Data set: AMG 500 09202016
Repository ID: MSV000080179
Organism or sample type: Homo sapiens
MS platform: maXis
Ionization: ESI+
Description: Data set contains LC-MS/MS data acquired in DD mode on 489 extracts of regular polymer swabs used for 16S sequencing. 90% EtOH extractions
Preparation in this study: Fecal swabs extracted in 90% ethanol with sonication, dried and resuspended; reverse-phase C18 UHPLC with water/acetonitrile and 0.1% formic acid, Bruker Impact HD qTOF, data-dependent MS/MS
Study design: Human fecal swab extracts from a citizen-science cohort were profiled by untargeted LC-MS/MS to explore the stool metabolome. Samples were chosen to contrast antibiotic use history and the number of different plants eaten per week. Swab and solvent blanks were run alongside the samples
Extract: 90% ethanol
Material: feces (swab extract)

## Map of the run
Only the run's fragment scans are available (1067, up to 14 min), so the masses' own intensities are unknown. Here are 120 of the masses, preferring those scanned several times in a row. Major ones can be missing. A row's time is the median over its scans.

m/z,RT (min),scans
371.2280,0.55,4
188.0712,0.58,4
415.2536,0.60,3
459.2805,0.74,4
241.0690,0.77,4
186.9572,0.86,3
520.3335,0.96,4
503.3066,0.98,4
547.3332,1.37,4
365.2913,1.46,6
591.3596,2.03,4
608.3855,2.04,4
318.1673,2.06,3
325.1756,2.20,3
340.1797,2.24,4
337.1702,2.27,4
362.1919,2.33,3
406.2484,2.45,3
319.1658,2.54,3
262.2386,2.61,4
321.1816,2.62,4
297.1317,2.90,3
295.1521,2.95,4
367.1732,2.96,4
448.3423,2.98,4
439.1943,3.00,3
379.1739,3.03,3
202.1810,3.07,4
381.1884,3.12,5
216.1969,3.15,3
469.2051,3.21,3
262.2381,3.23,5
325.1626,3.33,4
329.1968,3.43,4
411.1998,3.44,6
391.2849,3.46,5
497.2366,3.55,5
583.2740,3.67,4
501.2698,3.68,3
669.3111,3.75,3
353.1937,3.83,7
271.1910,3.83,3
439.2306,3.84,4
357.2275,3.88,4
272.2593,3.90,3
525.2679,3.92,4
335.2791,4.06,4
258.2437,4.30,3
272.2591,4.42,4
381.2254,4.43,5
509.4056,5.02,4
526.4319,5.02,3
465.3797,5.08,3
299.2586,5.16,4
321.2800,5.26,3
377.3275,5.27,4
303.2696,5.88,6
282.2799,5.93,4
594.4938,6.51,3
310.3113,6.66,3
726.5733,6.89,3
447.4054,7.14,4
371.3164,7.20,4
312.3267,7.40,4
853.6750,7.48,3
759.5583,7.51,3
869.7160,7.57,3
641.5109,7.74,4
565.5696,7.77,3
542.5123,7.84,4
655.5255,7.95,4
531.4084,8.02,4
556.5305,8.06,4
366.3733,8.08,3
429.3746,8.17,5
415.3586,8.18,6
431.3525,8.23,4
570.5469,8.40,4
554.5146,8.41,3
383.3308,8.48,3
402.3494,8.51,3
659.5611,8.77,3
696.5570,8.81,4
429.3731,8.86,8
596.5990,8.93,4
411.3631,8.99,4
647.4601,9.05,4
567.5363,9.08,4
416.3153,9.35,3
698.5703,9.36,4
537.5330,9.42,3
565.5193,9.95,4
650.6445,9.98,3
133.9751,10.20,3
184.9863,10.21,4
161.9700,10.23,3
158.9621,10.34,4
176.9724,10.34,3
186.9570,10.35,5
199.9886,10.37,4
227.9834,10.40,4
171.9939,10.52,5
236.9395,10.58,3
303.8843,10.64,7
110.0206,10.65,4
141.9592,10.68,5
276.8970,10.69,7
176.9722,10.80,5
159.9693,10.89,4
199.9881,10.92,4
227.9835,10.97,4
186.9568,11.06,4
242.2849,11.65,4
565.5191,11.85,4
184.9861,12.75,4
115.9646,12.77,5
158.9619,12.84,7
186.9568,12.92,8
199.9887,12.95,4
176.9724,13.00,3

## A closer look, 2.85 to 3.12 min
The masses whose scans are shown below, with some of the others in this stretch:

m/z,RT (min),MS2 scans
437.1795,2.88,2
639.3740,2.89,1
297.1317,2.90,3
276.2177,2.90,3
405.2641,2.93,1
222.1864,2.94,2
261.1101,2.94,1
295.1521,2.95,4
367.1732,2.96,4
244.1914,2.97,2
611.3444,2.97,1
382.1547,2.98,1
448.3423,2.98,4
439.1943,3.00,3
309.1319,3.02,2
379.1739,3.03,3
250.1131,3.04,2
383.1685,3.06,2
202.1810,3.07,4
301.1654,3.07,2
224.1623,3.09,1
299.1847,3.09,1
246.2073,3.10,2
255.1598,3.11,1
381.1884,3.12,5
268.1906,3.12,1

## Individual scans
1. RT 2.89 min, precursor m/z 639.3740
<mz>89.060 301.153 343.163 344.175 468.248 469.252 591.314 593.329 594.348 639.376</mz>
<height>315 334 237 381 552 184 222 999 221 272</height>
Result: Ion C35H51N4O7+, likely [M+H]+ of C35H50N4O7; structure open. Likely class: Tetrapyrroles and derivatives. A better scan would help confirm this.
Annotated peaks:
  343.163 C14H23N4O6+
  344.175 C22H22N3O+
  468.248 C26H34N3O5+
  639.376 precursor

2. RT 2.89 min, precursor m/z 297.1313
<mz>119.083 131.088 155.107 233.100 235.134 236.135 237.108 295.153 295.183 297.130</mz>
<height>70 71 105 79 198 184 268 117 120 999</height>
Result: Ion formula C13H22NaO6+; adduct and structure open. A better scan would help confirm this.

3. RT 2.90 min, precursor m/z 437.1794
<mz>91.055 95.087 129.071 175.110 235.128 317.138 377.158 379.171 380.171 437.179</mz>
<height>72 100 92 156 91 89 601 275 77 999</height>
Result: Tentative composition C20H30NaO9+. A better scan would help confirm this.
Annotated peaks:
  91.055 C7H7+
  95.087 C7H11+
  129.071 C10H9+
  175.110 C10H16NaO+
  377.158 C18H26NaO7+ loss of C2H4O2
  437.179 precursor

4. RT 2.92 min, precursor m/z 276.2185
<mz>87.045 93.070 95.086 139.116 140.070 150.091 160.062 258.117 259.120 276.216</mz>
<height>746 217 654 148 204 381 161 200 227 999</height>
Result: Low-mass fragments fit 87.045 C4H7O2+. Candidate ion formulas, none certain: C14H30NO4+ 0.14.

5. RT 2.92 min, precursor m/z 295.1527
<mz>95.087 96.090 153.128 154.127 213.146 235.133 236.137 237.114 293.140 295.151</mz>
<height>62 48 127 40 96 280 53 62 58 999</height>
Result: Tentative composition C14H24NaO5+. A better scan would help confirm this.
Annotated peaks:
  153.128 C10H17O+
  213.146 C10H22NaO3+ loss of C4H2O2
  235.133 C14H19O3+
  295.151 precursor

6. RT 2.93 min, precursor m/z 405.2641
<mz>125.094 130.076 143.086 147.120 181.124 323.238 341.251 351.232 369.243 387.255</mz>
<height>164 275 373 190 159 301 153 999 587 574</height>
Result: Ion formula C24H37O5+; adduct and structure open.

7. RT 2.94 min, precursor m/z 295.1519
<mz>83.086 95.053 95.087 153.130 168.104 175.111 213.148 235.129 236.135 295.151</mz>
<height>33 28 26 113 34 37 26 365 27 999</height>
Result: Tentative composition C14H24NaO5+. A better scan would help confirm this.

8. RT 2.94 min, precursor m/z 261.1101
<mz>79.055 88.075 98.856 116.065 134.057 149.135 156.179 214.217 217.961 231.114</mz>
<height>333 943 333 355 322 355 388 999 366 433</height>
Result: Tentative composition C15H17O4+. A better scan would help confirm this.

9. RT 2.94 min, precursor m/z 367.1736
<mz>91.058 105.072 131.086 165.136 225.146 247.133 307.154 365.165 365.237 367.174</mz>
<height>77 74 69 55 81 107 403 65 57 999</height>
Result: Tentative composition C17H28NaO7+. A better scan would help confirm this.
Annotated peaks:
  131.086 C10H11+
  225.146 C11H22NaO3+
  247.133 C15H19O3+
  367.174 precursor

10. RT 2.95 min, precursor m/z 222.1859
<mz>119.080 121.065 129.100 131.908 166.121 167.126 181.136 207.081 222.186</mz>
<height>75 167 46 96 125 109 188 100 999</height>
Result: Tentative composition C14H24NO+.

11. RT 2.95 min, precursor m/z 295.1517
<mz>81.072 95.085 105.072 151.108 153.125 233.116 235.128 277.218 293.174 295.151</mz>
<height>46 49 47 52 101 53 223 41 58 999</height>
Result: Tentative composition C14H24NaO5+.

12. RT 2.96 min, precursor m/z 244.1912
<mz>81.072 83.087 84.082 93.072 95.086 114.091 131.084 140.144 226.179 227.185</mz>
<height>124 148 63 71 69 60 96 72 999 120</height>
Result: Ion formula C13H26NO3+; adduct and structure open. A better scan would help confirm this.

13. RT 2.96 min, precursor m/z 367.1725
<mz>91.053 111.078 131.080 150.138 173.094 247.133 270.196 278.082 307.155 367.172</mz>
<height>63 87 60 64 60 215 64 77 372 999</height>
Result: No annotation.

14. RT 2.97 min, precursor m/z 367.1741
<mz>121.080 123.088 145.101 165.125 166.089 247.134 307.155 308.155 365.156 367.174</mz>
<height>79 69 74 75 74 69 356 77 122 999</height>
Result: Tentative composition C17H28NaO7+. A better scan would help confirm this.
Annotated peaks:
  145.101 C11H13+
  165.125 C9H18NaO+
  247.134 C15H19O3+
  307.155 C17H23O5+
  367.174 precursor

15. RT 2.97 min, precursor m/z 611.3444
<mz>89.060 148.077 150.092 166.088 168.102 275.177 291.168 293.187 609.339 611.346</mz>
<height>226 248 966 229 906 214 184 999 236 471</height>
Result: Ion C33H47N4O7+, likely [M+H]+ of C33H46N4O7; structure open. Likely class: Tetrapyrroles and derivatives. A better scan would help confirm this.
Annotated peaks:
  148.077 C9H10NO+
  150.092 C9H12NO+
  168.102 C9H14NO2+
  275.177 C16H23N2O2+
  293.187 C16H25N2O3+
  611.346 precursor

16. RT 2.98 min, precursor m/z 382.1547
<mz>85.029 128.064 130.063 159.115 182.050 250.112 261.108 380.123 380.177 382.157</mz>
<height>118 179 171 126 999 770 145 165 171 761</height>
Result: Neutral losses: C5H8O4 to 250.112. Low-mass fragments fit 85.029 C4H5O2+.

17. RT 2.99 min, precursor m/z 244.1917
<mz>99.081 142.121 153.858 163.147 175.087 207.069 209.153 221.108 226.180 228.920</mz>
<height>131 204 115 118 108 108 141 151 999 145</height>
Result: Ion C13H26NO3+, likely [M+H]+ of C13H25NO3; structure open.
Annotated peaks:
  99.081 C6H11O+
  209.153 C13H21O2+ loss of H2O + NH3
  226.180 C13H24NO2+ loss of H2O

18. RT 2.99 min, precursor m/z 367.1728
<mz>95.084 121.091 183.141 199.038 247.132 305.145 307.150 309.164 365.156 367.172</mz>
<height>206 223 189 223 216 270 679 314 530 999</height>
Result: Ion formula C17H28NaO7+; adduct and structure open. A better scan would help confirm this.

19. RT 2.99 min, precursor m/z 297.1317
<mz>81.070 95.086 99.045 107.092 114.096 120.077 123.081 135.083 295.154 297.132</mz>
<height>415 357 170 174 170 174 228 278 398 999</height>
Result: Low-mass fragments fit 99.045 C5H7O2+, 95.086 C7H11+, 81.070 C6H9+.

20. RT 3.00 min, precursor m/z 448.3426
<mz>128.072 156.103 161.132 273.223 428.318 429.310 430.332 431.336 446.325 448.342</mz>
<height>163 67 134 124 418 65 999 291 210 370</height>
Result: Ion formula C27H46NO4+; adduct and structure open. Likely class: Steroids and steroid derivatives.
Annotated peaks:
  128.072 C6H10NO2+
  156.103 C8H14NO2+
  273.223 C19H29O+
  430.332 C27H44NO3+ loss of H2O
  448.342 precursor

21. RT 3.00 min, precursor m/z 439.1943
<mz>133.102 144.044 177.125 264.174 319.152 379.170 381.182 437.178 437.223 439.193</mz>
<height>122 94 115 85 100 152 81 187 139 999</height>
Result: Ion formula C20H32NaO9+; adduct and structure open. A better scan would help confirm this.

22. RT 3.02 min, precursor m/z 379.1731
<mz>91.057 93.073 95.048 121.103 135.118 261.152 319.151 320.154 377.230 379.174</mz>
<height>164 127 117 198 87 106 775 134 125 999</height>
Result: Tentative composition C18H28NaO7+.
Annotated peaks:
  95.048 C4H8NaO+
  135.118 C10H15+
  319.151 C16H24NaO5+ loss of C2H4O2
  379.174 precursor

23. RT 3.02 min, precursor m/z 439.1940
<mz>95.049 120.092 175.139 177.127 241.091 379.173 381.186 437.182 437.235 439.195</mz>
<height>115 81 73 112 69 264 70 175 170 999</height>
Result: Tentative composition C20H32NaO9+. A better scan would help confirm this.

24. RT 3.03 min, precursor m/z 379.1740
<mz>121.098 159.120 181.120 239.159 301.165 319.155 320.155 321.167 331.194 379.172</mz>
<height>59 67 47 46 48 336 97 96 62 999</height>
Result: Ion C18H28NaO7+, likely [M+Na]+ of C18H28O7; structure open. Likely class: Carboxylic acids and derivatives. A better scan would help confirm this.
Annotated peaks:
  181.120 C9H18NaO2+
  319.155 C18H23O5+
  321.167 C16H26NaO5+ loss of C2H2O2
  379.172 precursor

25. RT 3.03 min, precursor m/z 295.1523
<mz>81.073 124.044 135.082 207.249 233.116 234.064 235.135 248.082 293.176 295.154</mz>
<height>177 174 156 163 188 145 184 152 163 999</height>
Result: Tentative composition C14H24NaO5+. A better scan would help confirm this.

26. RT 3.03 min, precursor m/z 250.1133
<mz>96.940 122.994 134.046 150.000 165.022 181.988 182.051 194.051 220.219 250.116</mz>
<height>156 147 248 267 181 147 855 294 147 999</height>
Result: Neutral losses: C4H8 to 194.051, C5H8 to 182.051.

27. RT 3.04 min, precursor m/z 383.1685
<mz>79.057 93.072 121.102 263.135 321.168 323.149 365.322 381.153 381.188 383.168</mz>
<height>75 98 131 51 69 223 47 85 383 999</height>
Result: Ion formula C17H28NaO8+; adduct and structure open. A better scan would help confirm this.

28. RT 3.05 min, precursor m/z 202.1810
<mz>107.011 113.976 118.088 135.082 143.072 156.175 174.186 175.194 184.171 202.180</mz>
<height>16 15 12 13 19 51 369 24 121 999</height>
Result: Ion C11H24NO2+, likely [M+H]+ of C11H23NO2; structure open.
Annotated peaks:
  156.175 C10H22N+ loss of CH2O2
  174.186 C10H24NO+ loss of CO
  184.171 C11H22NO+ loss of H2O
  202.180 precursor
Possible structures for C11H23NO2 [M+H]+ (probability):
  CCCCCCCCN(C=O)CCO (in silico) (18%)
  something else (82%)

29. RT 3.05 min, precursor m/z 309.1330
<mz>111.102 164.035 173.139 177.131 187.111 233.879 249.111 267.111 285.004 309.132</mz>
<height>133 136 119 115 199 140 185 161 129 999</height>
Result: Tentative composition C14H22NaO6+. A better scan would help confirm this.

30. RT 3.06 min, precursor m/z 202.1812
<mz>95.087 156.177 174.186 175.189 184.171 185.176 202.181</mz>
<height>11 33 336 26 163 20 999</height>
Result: Ion C11H24NO2+, likely [M+H]+ of C11H23NO2; structure open.
Annotated peaks:
  174.186 C10H24NO+ loss of CO
  184.171 C11H22NO+ loss of H2O
  202.181 precursor
Possible structures for C11H23NO2 [M+H]+ (probability):
  CCCCCCCCN(C=O)CCO (in silico) (18%)
  something else (82%)

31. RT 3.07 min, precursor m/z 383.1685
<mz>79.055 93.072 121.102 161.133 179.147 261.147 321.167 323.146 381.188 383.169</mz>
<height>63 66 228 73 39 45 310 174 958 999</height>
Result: Ion C17H28NaO8+, likely [M+Na]+ of C17H28O8; structure open.

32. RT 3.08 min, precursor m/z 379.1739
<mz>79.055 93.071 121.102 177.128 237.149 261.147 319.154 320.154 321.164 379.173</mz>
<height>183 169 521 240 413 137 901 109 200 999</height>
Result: Ion C18H28NaO7+, likely [M+Na]+ of C18H28O7; structure open. Likely class: Carboxylic acids and derivatives.
Annotated peaks:
  79.055 C6H7+
  121.102 C9H13+
  177.128 C12H17O+
  237.149 C14H21O3+
  379.173 precursor

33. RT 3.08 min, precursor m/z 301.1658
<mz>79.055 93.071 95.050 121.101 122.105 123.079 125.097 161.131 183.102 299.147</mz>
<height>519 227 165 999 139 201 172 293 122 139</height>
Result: Ion formula C15H25O6+; adduct and structure open. A better scan would help confirm this.
Annotated peaks:
  79.055 C6H7+
  95.050 C6H7O+
  121.101 C9H13+
  125.097 C8H13O+
  183.102 C10H15O3+

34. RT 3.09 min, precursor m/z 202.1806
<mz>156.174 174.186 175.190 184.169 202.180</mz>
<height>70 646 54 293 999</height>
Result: Ion C11H24NO2+, likely [M+H]+ of C11H23NO2; structure open.
Annotated peaks:
  156.174 C10H22N+ loss of CH2O2
  174.186 C10H24NO+ loss of CO
  184.169 C11H22NO+ loss of H2O
  202.180 precursor
Possible structures for C11H23NO2 [M+H]+ (probability):
  CCCCCCCCN(C=O)CCO (in silico) (18%)
  something else (82%)

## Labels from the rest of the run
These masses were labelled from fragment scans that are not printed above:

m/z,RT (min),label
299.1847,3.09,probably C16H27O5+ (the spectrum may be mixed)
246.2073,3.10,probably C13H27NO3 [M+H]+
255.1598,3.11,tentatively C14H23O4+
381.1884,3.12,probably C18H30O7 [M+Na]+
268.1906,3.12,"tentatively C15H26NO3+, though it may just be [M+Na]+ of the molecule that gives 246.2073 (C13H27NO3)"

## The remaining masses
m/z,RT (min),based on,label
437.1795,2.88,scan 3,tentatively C20H30NaO9+
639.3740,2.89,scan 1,probably C35H50N4O7 [M+H]+
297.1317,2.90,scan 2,probably C13H22NaO6+
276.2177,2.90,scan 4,not assigned
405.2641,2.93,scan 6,probably C24H37O5+
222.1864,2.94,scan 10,tentatively C14H24NO+
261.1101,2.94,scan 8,tentatively C15H17O4+
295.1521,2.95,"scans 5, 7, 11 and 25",tentatively C14H24NaO5+
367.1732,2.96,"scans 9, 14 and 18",tentatively C17H28NaO7+
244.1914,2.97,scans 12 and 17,probably C13H25NO3 [M+H]+
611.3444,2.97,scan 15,probably C33H46N4O7 [M+H]+
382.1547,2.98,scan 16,not assigned
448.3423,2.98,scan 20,C27H46NO4+
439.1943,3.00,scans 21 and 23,probably C20H32NaO9+
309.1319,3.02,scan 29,tentatively C14H22NaO6+
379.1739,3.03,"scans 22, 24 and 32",probably C18H28O7 [M+Na]+
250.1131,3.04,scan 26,not assigned
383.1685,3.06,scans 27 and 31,probably C17H28O8 [M+Na]+
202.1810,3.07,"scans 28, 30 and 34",probably C11H23NO2 [M+H]+
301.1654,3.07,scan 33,probably C15H25O6+
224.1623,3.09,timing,probably [M+Na]+ of the molecule that gives 202.1810 (C11H23NO2)

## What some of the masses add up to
- At 3.07 min, 2 masses probably come from one molecule, C11H23NO2: 202.1810 [M+H]+ and 224.1623 [M+Na]+.